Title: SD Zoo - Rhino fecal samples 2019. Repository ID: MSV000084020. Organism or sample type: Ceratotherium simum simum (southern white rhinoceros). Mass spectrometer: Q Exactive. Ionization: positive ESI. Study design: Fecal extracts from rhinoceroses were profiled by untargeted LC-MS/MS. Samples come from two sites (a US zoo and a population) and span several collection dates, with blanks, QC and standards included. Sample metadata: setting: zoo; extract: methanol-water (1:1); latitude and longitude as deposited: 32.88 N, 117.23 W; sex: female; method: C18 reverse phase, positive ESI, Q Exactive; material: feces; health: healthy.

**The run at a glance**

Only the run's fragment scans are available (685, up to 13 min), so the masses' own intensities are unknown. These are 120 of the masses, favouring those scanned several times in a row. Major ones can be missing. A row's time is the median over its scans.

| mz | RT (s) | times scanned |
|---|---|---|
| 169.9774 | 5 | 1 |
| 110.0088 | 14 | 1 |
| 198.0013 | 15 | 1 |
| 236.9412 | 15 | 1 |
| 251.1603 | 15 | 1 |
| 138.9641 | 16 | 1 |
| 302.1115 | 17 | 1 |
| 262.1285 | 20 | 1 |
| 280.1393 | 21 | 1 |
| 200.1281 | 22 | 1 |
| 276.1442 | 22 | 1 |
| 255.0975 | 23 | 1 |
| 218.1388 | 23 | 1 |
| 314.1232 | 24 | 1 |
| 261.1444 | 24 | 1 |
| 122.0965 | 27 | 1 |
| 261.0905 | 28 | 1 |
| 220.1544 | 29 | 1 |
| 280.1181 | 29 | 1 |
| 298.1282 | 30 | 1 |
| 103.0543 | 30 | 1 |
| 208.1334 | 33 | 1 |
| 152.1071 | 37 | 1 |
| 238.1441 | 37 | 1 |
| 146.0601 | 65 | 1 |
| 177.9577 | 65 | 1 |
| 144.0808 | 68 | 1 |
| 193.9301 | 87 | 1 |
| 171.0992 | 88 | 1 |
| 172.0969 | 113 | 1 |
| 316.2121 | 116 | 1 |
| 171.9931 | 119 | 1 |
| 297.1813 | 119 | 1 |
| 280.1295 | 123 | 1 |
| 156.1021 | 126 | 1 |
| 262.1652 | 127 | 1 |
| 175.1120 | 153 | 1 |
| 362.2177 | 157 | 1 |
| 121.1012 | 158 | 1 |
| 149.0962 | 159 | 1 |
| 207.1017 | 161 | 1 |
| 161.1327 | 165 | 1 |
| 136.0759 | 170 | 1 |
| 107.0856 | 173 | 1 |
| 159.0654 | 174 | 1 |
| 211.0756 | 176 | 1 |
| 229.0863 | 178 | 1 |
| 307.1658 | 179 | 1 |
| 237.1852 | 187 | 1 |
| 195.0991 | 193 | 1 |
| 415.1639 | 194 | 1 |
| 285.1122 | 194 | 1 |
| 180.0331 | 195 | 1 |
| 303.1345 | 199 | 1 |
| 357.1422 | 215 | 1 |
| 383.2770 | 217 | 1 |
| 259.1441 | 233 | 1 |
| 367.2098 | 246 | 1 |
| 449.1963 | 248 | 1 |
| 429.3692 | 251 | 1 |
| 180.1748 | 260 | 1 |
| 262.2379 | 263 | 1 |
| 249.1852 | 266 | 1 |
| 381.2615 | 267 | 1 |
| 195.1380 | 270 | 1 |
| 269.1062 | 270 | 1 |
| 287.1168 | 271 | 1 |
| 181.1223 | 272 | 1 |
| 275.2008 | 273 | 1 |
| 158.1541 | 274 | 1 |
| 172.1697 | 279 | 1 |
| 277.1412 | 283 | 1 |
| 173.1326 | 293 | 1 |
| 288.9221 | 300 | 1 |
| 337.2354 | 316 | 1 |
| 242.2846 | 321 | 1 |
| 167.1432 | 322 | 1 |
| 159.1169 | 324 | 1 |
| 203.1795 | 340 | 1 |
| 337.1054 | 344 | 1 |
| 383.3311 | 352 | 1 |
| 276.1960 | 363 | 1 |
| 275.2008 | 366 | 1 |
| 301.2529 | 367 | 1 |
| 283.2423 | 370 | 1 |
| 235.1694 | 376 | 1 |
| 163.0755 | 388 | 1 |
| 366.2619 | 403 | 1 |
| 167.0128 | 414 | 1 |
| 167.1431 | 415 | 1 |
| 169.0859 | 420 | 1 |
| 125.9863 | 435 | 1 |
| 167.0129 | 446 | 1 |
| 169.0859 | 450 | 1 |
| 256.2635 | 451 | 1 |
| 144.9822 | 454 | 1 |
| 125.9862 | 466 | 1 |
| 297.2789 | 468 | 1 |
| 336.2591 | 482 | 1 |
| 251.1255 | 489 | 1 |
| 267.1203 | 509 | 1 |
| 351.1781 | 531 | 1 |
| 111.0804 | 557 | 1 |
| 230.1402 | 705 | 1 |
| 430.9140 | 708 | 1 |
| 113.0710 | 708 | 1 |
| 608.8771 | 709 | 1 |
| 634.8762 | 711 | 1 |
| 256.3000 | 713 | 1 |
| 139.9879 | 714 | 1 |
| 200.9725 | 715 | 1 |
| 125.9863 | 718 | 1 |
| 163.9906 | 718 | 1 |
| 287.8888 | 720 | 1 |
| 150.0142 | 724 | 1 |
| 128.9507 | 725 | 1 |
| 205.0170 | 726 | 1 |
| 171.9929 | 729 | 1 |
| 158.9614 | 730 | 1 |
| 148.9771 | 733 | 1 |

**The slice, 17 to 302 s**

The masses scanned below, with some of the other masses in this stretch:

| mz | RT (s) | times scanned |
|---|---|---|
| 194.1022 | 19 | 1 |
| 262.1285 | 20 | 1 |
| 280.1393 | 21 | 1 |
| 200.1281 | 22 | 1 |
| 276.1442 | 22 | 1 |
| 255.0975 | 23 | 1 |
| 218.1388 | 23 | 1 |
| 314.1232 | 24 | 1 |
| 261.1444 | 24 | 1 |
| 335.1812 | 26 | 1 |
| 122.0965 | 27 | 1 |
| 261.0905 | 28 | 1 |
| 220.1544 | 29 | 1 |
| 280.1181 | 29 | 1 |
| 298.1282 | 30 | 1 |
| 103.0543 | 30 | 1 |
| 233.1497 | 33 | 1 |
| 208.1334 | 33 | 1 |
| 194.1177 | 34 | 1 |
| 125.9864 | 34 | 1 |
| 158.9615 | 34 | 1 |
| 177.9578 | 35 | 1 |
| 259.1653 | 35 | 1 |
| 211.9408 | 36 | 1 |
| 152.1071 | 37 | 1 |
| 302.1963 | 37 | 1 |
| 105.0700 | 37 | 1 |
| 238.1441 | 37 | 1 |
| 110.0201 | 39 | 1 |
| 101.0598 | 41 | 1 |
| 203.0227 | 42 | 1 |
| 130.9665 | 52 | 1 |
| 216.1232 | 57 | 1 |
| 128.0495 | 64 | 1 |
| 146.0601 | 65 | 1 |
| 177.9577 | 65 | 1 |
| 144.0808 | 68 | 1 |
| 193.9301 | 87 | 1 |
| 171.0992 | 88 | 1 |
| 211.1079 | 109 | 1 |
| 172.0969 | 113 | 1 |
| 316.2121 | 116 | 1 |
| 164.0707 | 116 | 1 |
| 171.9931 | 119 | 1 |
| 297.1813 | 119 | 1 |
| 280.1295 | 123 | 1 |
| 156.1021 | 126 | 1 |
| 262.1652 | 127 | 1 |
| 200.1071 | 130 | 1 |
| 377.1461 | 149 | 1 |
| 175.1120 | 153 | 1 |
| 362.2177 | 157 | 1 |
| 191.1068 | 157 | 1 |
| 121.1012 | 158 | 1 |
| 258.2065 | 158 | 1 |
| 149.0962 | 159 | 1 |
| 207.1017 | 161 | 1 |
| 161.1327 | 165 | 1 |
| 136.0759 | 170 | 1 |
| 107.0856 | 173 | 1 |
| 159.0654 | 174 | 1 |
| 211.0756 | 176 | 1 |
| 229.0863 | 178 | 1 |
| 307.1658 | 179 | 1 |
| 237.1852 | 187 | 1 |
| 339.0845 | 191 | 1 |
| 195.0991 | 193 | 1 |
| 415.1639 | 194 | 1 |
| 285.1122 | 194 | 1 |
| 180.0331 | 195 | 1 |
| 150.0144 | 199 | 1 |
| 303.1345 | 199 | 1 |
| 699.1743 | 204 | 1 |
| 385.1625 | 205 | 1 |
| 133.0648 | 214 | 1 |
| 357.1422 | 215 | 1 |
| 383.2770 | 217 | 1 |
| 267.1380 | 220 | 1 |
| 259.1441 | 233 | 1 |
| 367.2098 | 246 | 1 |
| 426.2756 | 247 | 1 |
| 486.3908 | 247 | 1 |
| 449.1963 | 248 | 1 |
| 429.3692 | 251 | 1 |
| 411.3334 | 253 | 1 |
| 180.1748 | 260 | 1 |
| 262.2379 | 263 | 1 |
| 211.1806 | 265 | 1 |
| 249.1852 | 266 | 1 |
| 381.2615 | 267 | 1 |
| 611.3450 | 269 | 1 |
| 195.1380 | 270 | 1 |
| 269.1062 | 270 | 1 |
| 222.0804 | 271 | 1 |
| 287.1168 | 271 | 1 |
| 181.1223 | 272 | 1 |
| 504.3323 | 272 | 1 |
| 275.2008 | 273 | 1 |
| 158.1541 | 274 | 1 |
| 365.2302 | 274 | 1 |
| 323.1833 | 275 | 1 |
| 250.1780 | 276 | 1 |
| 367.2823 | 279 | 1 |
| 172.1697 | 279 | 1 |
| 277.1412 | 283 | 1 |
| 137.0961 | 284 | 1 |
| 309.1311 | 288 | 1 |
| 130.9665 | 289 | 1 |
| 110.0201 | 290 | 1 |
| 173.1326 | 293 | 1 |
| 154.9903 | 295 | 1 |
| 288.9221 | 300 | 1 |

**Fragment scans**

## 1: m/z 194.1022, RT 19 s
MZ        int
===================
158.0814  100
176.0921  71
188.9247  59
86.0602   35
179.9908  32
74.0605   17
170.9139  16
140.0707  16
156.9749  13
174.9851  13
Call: Likely formula C7H15NO5 ([M+H]+, ion C7H16NO5+).
Assigned peaks:
- 176.0921 = C7H14NO4+ (H2O lost)
- 158.0814 = C7H12NO3+ (2 H2O lost)
- 140.0707 = C7H10NO2+ (3 H2O lost)
- 86.0602 = C4H8NO+ (C3H8O4 lost)
- 74.0605 = C3H8NO+ (C4H8O4 lost)

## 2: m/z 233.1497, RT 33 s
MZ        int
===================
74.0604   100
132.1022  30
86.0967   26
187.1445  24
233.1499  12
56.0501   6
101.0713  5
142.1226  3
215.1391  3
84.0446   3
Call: Likely formula C10H20N2O4 ([M+H]+, ion C10H21N2O4+).
Assigned peaks:
- 233.1499 = precursor
- 187.1445 = C9H19N2O2+ (CH2O2 lost)
- 132.1022 = C6H14NO2+ (C4H7NO2 lost)
- 101.0713 = C4H9N2O+ (C6H12O3 lost)
- 86.0967 = C5H12N+ (C5H9NO4 lost)
- 74.0604 = C3H8NO+ (C7H13NO3 lost)
- 56.0501 = C3H6N+ (C7H15NO4 lost)

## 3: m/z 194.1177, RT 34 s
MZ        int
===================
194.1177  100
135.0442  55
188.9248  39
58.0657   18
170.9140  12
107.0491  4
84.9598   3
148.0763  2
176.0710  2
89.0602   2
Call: [M]+ of C11H16NO2; best candidate, uncertain: (4-carboxyphenyl)methyl-trimethylazanium, C[N+](C)(C)Cc1ccc(C(=O)O)cc1.
Structure candidates for C11H16NO2 [M]+, most likely first:
- (4-carboxyphenyl)methyl-trimethylazanium, C[N+](C)(C)Cc1ccc(C(=O)O)cc1, p=67%
- (3-carboxyphenyl)methyl-trimethylazanium, C[N+](C)(C)Cc1cccc(C(=O)O)c1, p=3%
- other, p=30%
Assigned peaks:
- 194.1177 = precursor
- 135.0442 = C8H7O2+ (C3H9N lost)
- 107.0491 = C7H7O+ (C4H9NO lost)
- 58.0657 = C3H8N+ (C8H8O2 lost)

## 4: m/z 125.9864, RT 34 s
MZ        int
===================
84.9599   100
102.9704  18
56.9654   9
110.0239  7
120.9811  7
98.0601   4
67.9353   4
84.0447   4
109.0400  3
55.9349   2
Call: Reads as calcium adduct ion (CaC3H4NO2+).

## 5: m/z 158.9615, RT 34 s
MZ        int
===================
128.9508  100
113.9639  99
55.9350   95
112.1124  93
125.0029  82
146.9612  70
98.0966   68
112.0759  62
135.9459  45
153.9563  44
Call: Reads as salt cluster ion.

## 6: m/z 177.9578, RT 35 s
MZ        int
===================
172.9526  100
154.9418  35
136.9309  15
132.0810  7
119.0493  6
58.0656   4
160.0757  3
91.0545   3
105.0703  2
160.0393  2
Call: Reads as inorganic or metal-containing ion.

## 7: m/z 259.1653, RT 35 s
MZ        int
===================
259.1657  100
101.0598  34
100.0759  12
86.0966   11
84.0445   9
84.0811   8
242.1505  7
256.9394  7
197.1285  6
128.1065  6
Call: Likely formula C12H22N2O4 ([M+H]+, ion C12H23N2O4+).
Assigned peaks:
- 259.1657 = precursor
- 197.1285 = C10H17N2O2+ (C2H6O2 lost)
- 128.1065 = C7H14NO+ (C5H9NO3 lost)
- 101.0598 = C5H9O2+ (C7H14N2O2 lost)
- 100.0759 = C5H10NO+ (C7H13NO3 lost)
- 86.0966 = C5H12N+ (C7H11NO4 lost)
- 84.0811 = C5H10N+ (C7H13NO4 lost)
- 84.0445 = C4H6NO+ (C8H17NO3 lost)

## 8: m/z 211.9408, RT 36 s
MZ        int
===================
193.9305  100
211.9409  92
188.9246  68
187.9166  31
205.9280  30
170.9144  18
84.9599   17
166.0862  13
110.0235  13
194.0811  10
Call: Reads as inorganic or metal-containing ion.

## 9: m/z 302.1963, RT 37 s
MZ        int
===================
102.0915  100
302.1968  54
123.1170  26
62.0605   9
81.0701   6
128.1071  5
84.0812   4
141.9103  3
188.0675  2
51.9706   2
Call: [M+H]+ of C15H27NO5; best candidate, uncertain: CC1(C)CC(OC(=O)CCC(=O)O)CC(C)(C)N1CCO.
Structure candidates for C15H27NO5 [M+H]+, most likely first:
- CC1(C)CC(OC(=O)CCC(=O)O)CC(C)(C)N1CCO, p=65%
- CC1(C)CC(O)CC(C)(C)N1CCOC(=O)CCC(=O)O, p=5%
- CCON1C(C)(C)CC(OC(=O)CCC(=O)O)CC1(C)C, p=4%
- CC(O)N1C(C)(C)CC(OC(=O)CCC(=O)O)CC1(C)C, p=3%
- other, p=23%
Assigned peaks:
- 302.1968 = precursor
- 128.1071 = C7H14NO+ (C8H14O4 lost)
- 123.1170 = C9H15+ (C6H13NO5 lost)
- 102.0915 = C5H12NO+
- 81.0701 = C6H9+
- 62.0605 = C2H8NO+

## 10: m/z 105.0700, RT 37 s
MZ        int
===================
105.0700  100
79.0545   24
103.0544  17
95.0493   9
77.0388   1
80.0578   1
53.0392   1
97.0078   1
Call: Composition C8H9+; not identified further. May be an in-source fragment.

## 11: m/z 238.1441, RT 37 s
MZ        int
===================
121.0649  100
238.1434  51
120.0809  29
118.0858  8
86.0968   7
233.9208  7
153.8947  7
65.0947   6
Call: Likely formula C13H19NO3 ([M+H]+, ion C13H20NO3+).
Structure candidates for C13H19NO3 [M+H]+, most likely first:
- tert-butyl N-[[4-(hydroxymethyl)phenyl]methyl]carbamate, CC(C)(C)OC(=O)NCc1ccc(CO)cc1, p=11%
- 3-[(4-methoxyphenyl)methylamino]pentanoic acid, CCC(CC(=O)O)NCc1ccc(OC)cc1, p=5%
- tert-butyl N-[(1S)-2-hydroxy-1-phenylethyl]carbamate, CC(C)(C)OC(=O)NC(CO)c1ccccc1, p=4%
- other, p=80%
Assigned peaks:
- 238.1434 = precursor
- 121.0649 = C8H9O+ (C5H11NO2 lost)
- 120.0809 = C8H10N+ (C5H10O3 lost)
- 118.0858 = C5H12NO2+ (C8H8O lost)
- 86.0968 = C5H12N+ (C8H8O3 lost)

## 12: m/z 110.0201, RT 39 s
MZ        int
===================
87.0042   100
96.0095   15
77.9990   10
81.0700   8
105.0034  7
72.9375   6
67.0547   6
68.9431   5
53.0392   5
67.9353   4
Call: Reads as inorganic or metal-containing ion. This scan alone may not settle the call.

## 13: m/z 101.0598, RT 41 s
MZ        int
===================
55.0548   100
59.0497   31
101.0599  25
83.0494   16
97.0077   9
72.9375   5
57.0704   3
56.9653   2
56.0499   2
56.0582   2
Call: [M+H]+ of C5H8O2; best candidate, uncertain: 5-valerolactone, O=C1CCCCO1. Class: Lactones.
Structure candidates for C5H8O2 [M+H]+, most likely first:
- 5-valerolactone, O=C1CCCCO1, p=64%
- Gamma-Valerolactone, CC1CCC(=O)O1, p=5%
- other, p=31%
Assigned peaks:
- 101.0599 = precursor
- 83.0494 = C5H7O+ (H2O lost)
- 59.0497 = C3H7O+ (C2H2O lost)
- 55.0548 = C4H7+ (CH2O2 lost)

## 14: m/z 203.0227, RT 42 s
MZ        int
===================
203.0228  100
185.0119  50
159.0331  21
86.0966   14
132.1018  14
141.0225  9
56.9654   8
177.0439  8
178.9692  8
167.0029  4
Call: Reads as calcium adduct ion (CaC6H11O5+).

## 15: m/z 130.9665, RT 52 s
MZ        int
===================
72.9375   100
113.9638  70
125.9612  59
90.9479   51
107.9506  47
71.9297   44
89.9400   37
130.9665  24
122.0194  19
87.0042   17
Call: Reads as inorganic or metal-containing ion.

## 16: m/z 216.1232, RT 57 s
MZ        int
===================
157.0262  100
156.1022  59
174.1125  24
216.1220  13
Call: Ion formula probably C10H18NO4+.

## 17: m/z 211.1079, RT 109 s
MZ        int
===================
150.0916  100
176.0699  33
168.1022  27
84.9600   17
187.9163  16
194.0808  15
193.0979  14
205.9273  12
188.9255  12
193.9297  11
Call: Ion formula probably C10H15N2O3+. Another ion of the same compound would help confirm this.
Assigned peaks:
- 194.0808 = C10H12NO3+ (NH3 lost)
- 193.0979 = C10H13N2O2+ (H2O lost)
- 176.0699 = C10H10NO2+ (H2O + NH3 lost)
- 168.1022 = C9H14NO2+ (HNCO lost)
- 150.0916 = C9H12NO+ (CH3NO2 lost)

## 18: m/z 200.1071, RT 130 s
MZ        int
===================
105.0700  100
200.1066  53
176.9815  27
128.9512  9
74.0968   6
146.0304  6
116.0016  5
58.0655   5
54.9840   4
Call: Formula candidates: C13H14NO+, score 0.88. Top candidate: [M+H]+ of C13H13NO. Under C13H14NO+: assigned ions: 105.0700 C8H9+, 58.0655 C3H8N+.

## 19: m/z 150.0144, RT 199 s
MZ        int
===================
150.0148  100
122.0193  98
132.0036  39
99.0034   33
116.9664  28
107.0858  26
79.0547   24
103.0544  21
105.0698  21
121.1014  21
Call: Precursor loses H2O to 132.0036, CO to 122.0193.

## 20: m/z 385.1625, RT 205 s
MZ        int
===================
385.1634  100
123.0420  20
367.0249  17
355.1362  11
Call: Composition C20H26NaO6+; not identified further.

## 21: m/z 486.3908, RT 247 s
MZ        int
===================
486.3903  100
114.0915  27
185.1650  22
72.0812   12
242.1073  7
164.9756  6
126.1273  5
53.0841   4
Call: Composition C26H52N3O5+; not identified further. This scan alone may not settle the call.
Assigned peaks:
- 486.3903 = precursor
- 185.1650 = C10H21N2O+
- 126.1273 = C8H16N+
- 114.0915 = C6H12NO+
- 72.0812 = C4H10N+

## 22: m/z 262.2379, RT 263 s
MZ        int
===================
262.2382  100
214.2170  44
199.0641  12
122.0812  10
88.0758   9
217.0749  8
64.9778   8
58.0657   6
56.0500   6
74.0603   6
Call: Tentatively N,N-bis(2-hydroxyethyl)decan-1-amine oxide, CCCCCCCCCC[N+]([O-])(CCO)CCO or a related isomer (C14H31NO3, [M+H]+).
Assigned peaks:
- 262.2382 = precursor
- 214.2170 = C13H28NO+ (CH4O2 lost)
- 122.0812 = C4H12NO3+ (C10H20 lost)
- 88.0758 = C4H10NO+ (C10H22O2 lost)
- 74.0603 = C3H8NO+ (C11H24O2 lost)
- 58.0657 = C3H8N+
- 56.0500 = C3H6N+

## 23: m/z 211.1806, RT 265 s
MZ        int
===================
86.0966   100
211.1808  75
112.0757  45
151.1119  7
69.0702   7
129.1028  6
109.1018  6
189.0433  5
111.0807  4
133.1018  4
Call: [M+H]+ of C12H22N2O, probably N-cyclohexylpiperidine-1-carboxamide, O=C(NC1CCCCC1)N1CCCCC1.
Structure candidates for C12H22N2O [M+H]+, most likely first:
- N-cyclohexylpiperidine-1-carboxamide, O=C(NC1CCCCC1)N1CCCCC1, p=70%
- other, p=30%
Assigned peaks:
- 211.1808 = precursor
- 151.1119 = C10H15O+ (C2H8N2 lost)
- 129.1028 = C6H13N2O+ (*NC(=O)N1CCCCC1)
- 112.0757 = C6H10NO+ (*C(=O)N1CCCCC1)
- 109.1018 = C8H13+ (C4H10N2O lost)
- 86.0966 = C5H12N+ (*N1CCCCC1)
- 69.0702 = C5H9+ (C7H14N2O lost)

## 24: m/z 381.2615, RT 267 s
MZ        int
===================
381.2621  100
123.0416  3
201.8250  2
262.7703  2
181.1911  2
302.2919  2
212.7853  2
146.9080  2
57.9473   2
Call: Ion formula probably C20H38NaO5+. This scan alone may not settle the call.

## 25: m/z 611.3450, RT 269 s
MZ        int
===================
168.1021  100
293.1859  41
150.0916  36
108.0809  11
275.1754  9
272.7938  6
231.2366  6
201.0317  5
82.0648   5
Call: Ion formula probably C33H47N4O7+. This scan alone may not settle the call.
Assigned peaks:
- 293.1859 = C16H25N2O3+
- 275.1754 = C16H23N2O2+
- 168.1021 = C9H14NO2+
- 150.0916 = C9H12NO+
- 108.0809 = C7H10N+
- 82.0648 = C5H8N+

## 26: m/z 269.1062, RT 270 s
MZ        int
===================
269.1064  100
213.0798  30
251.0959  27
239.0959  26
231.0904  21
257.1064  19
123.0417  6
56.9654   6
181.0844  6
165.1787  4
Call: Reads as metal adduct ion.

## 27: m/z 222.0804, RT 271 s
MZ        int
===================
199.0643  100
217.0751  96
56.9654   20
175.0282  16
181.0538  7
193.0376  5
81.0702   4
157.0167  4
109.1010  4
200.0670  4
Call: Reads as calcium adduct ion (CaC10H16NO2+).

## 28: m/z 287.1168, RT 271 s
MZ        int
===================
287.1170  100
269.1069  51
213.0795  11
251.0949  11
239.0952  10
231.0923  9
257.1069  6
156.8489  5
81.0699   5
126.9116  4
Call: Reads as metal adduct ion.

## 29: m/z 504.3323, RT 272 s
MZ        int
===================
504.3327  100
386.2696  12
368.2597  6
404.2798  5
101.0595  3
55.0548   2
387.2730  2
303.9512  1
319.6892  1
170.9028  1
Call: Likely formula C29H45NO6 ([M+H]+, ion C29H46NO6+).
Assigned peaks:
- 504.3327 = precursor
- 404.2798 = C24H38NO4+ (C5H8O2 lost)
- 386.2696 = C24H36NO3+ (C5H10O3 lost)
- 368.2597 = C24H34NO2+ (C5H12O4 lost)
- 101.0595 = C5H9O2+
- 55.0548 = C4H7+

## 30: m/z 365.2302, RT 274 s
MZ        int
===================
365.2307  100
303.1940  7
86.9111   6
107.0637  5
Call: Ion formula probably C19H34NaO5+. This scan alone may not settle the call.

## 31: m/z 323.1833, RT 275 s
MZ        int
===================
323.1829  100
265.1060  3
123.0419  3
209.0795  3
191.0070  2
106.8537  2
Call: Ion formula probably C16H28NaO5+.

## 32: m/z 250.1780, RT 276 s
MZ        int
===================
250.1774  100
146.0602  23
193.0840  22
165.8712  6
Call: Composition C13H25NNaO2+; not identified further. Another ion of the same compound would help confirm this.

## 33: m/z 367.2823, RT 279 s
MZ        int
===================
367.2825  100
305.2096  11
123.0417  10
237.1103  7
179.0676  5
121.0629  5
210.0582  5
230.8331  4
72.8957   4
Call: Ion formula probably C20H40NaO4+. This scan alone may not settle the call.
Assigned peaks:
- 367.2825 = precursor
- 123.0417 = C5H8NaO2+
- 121.0629 = C6H10NaO+

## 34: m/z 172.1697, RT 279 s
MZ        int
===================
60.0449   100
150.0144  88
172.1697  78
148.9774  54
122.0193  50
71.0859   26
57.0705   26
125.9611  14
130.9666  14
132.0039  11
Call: Composition C10H22NO+; not identified further. This scan alone may not settle the call. Some main peaks are unassigned, so the spectrum may be mixed.

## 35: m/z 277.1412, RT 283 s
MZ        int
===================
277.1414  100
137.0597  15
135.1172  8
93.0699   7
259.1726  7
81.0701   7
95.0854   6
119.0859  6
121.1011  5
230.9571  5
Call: Likely formula C14H22O4 ([M+Na]+, ion C14H22NaO4+). Another ion of the same compound would help confirm this.
Assigned peaks:
- 277.1414 = precursor
- 137.0597 = C8H9O2+ (C6H13NaO2 lost)
- 135.1172 = C10H15+ (C4H7NaO4 lost)
- 121.1011 = C9H13+ (C5H9NaO4 lost)
- 119.0859 = C9H11+ (C5H11NaO4 lost)
- 95.0854 = C7H11+ (C7H11NaO4 lost)
- 93.0699 = C7H9+ (C7H13NaO4 lost)
- 81.0701 = C6H9+ (C8H13NaO4 lost)

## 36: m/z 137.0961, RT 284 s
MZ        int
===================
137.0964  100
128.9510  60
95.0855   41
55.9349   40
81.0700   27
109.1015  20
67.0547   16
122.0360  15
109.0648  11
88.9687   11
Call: Composition C9H13O+; not identified further.

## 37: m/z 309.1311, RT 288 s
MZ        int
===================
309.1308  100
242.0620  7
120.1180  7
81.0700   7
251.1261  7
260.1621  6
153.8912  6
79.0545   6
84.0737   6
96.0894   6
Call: Ion formula probably C14H22NaO6+. This scan alone may not settle the call.

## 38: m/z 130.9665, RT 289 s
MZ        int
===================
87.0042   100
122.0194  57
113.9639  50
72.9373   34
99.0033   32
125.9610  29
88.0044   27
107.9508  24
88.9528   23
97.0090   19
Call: Reads as iron adduct ion (FeC2H5NO2+).

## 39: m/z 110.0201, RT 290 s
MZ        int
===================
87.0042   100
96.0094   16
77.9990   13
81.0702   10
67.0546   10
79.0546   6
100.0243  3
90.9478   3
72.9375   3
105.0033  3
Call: No confident match or formula.

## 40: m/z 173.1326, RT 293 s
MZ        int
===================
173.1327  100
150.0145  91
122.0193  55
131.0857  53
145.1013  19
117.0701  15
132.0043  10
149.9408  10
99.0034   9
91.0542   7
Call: Composition C13H17+; not identified further.

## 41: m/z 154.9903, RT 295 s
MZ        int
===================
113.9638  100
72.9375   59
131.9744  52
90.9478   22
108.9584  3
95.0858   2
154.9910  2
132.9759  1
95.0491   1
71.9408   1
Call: Reads as inorganic or metal-containing ion.

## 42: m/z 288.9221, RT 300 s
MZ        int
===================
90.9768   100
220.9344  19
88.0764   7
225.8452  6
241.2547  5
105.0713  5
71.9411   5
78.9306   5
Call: Reads as inorganic or metal-containing ion.

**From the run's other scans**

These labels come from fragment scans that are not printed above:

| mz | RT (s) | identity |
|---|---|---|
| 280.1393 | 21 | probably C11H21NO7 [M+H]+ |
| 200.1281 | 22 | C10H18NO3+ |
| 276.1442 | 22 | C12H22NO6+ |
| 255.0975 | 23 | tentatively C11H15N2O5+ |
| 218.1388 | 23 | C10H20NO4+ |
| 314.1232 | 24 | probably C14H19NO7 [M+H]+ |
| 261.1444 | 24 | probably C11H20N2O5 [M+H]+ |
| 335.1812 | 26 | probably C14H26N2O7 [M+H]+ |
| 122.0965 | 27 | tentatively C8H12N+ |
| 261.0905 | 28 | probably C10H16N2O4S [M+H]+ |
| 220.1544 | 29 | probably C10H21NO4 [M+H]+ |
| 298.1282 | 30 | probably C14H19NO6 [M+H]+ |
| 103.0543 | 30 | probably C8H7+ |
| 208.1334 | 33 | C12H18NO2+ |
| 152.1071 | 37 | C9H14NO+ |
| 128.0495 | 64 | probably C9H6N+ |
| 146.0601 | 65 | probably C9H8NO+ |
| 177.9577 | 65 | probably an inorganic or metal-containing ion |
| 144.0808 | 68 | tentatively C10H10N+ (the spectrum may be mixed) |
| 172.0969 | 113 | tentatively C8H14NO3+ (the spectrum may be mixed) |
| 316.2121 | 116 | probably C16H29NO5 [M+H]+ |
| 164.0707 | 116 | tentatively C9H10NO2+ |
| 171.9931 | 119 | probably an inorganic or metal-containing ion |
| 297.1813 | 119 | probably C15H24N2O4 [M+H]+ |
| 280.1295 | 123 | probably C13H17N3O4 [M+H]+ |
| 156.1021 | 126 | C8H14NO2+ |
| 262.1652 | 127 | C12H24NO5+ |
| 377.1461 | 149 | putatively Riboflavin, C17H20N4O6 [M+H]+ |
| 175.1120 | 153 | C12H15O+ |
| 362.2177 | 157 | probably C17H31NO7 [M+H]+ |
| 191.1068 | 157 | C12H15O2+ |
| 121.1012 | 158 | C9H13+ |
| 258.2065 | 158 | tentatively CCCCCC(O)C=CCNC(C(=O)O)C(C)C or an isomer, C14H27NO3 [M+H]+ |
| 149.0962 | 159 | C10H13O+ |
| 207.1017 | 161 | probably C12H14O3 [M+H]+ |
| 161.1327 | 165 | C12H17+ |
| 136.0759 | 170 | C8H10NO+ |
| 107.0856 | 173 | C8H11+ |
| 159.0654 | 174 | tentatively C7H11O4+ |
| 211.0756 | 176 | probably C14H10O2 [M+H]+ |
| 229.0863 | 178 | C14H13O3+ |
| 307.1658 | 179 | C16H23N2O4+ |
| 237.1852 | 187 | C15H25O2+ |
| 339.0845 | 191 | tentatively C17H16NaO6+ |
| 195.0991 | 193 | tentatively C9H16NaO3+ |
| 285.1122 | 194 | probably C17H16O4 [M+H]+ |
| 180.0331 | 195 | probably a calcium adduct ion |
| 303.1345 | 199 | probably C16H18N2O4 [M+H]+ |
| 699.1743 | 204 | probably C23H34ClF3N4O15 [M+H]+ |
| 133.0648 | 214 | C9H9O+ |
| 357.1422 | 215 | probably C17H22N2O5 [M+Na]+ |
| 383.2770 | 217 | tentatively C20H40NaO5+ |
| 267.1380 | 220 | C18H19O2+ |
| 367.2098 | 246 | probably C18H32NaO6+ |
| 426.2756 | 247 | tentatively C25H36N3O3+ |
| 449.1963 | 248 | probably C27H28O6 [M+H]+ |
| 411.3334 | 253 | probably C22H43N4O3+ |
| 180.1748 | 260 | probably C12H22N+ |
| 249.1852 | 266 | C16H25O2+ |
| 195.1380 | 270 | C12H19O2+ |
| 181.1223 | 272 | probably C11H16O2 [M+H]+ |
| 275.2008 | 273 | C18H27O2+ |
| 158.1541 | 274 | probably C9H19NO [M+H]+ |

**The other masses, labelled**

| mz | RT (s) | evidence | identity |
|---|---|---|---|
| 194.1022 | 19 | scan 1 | probably C7H15NO5 [M+H]+ |
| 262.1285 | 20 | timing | probably [M+H-H2O]+ of the molecule that gives 280.1393 (C11H21NO7) |
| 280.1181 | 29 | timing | probably [M+H-H2O]+ of the molecule that gives 298.1282 (C14H19NO6) |
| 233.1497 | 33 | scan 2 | probably C10H20N2O4 [M+H]+ |
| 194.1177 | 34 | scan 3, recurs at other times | tentatively (4-carboxyphenyl)methyl-trimethylazanium, C11H16NO2 [M]+, usually a lab contaminant (perhaps background, or a peak's tail) |
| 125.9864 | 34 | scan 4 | probably a calcium adduct ion |
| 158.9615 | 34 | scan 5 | probably a salt cluster ion |
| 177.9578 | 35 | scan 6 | probably an inorganic or metal-containing ion |
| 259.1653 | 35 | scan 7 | probably C12H22N2O4 [M+H]+ |
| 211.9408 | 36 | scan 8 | probably an inorganic or metal-containing ion |
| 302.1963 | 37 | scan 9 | tentatively CC1(C)CC(OC(=O)CCC(=O)O)CC(C)(C)N1CCO, C15H27NO5 [M+H]+, usually a lab contaminant |
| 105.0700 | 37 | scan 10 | probably C8H9+ |
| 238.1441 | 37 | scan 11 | probably C13H19NO3 [M+H]+ |
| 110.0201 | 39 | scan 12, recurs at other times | probably an inorganic or metal-containing ion (perhaps background, or a peak's tail) |
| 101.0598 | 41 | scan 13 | tentatively 5-valerolactone, C5H8O2 [M+H]+ |
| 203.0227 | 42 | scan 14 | probably a calcium adduct ion |
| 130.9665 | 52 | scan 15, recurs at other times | probably an inorganic or metal-containing ion (perhaps background, or a peak's tail) |
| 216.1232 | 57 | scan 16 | tentatively C10H18NO4+ |
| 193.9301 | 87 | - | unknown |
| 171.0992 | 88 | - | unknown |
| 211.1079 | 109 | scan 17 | tentatively C10H15N2O3+ |
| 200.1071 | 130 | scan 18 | unknown |
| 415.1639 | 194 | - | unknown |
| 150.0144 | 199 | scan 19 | unknown |
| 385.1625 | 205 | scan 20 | probably C20H26NaO6+ |
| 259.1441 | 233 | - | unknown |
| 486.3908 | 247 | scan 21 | probably C26H52N3O5+ |
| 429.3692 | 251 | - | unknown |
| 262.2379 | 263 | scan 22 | tentatively N,N-bis(2-hydroxyethyl)decan-1-amine oxide or an isomer, C14H31NO3 [M+H]+, usually a lab contaminant |
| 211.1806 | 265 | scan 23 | likely N-cyclohexylpiperidine-1-carboxamide, C12H22N2O [M+H]+, usually a lab contaminant |
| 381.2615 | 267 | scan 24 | tentatively C20H38NaO5+ |
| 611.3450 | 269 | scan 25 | tentatively C33H47N4O7+ |
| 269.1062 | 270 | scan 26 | probably a metal adduct ion |
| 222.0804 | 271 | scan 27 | probably a calcium adduct ion |
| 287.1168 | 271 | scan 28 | probably a metal adduct ion |
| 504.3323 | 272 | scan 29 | probably C29H45NO6 [M+H]+ |
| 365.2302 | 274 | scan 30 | tentatively C19H34NaO5+ |
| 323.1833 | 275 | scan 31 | tentatively C16H28NaO5+ |
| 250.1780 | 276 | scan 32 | probably C13H25NNaO2+ |
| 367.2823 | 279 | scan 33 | tentatively C20H40NaO4+ |
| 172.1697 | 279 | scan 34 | probably C10H22NO+ (the spectrum may be mixed) |
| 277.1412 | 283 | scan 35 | probably C14H22O4 [M+Na]+ |
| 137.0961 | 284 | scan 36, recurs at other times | probably C9H13O+ (perhaps background, or a peak's tail) |
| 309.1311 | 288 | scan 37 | tentatively C14H22NaO6+ |
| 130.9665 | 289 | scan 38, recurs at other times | probably an iron adduct ion (perhaps background, or a peak's tail) |
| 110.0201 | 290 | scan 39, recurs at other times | unknown (perhaps background, or a peak's tail) |
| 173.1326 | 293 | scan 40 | probably C13H17+ |
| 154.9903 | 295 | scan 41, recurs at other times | probably an inorganic or metal-containing ion (perhaps background, or a peak's tail) |
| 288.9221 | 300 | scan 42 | probably an inorganic or metal-containing ion |

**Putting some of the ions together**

- At 21 s, 2 masses probably come from one molecule, C11H21NO7: 280.1393 [M+H]+ and 262.1285 [M+H-H2O]+.
- At 30 s, 2 masses probably come from one molecule, C14H19NO6: 298.1282 [M+H]+ and 280.1181 [M+H-H2O]+.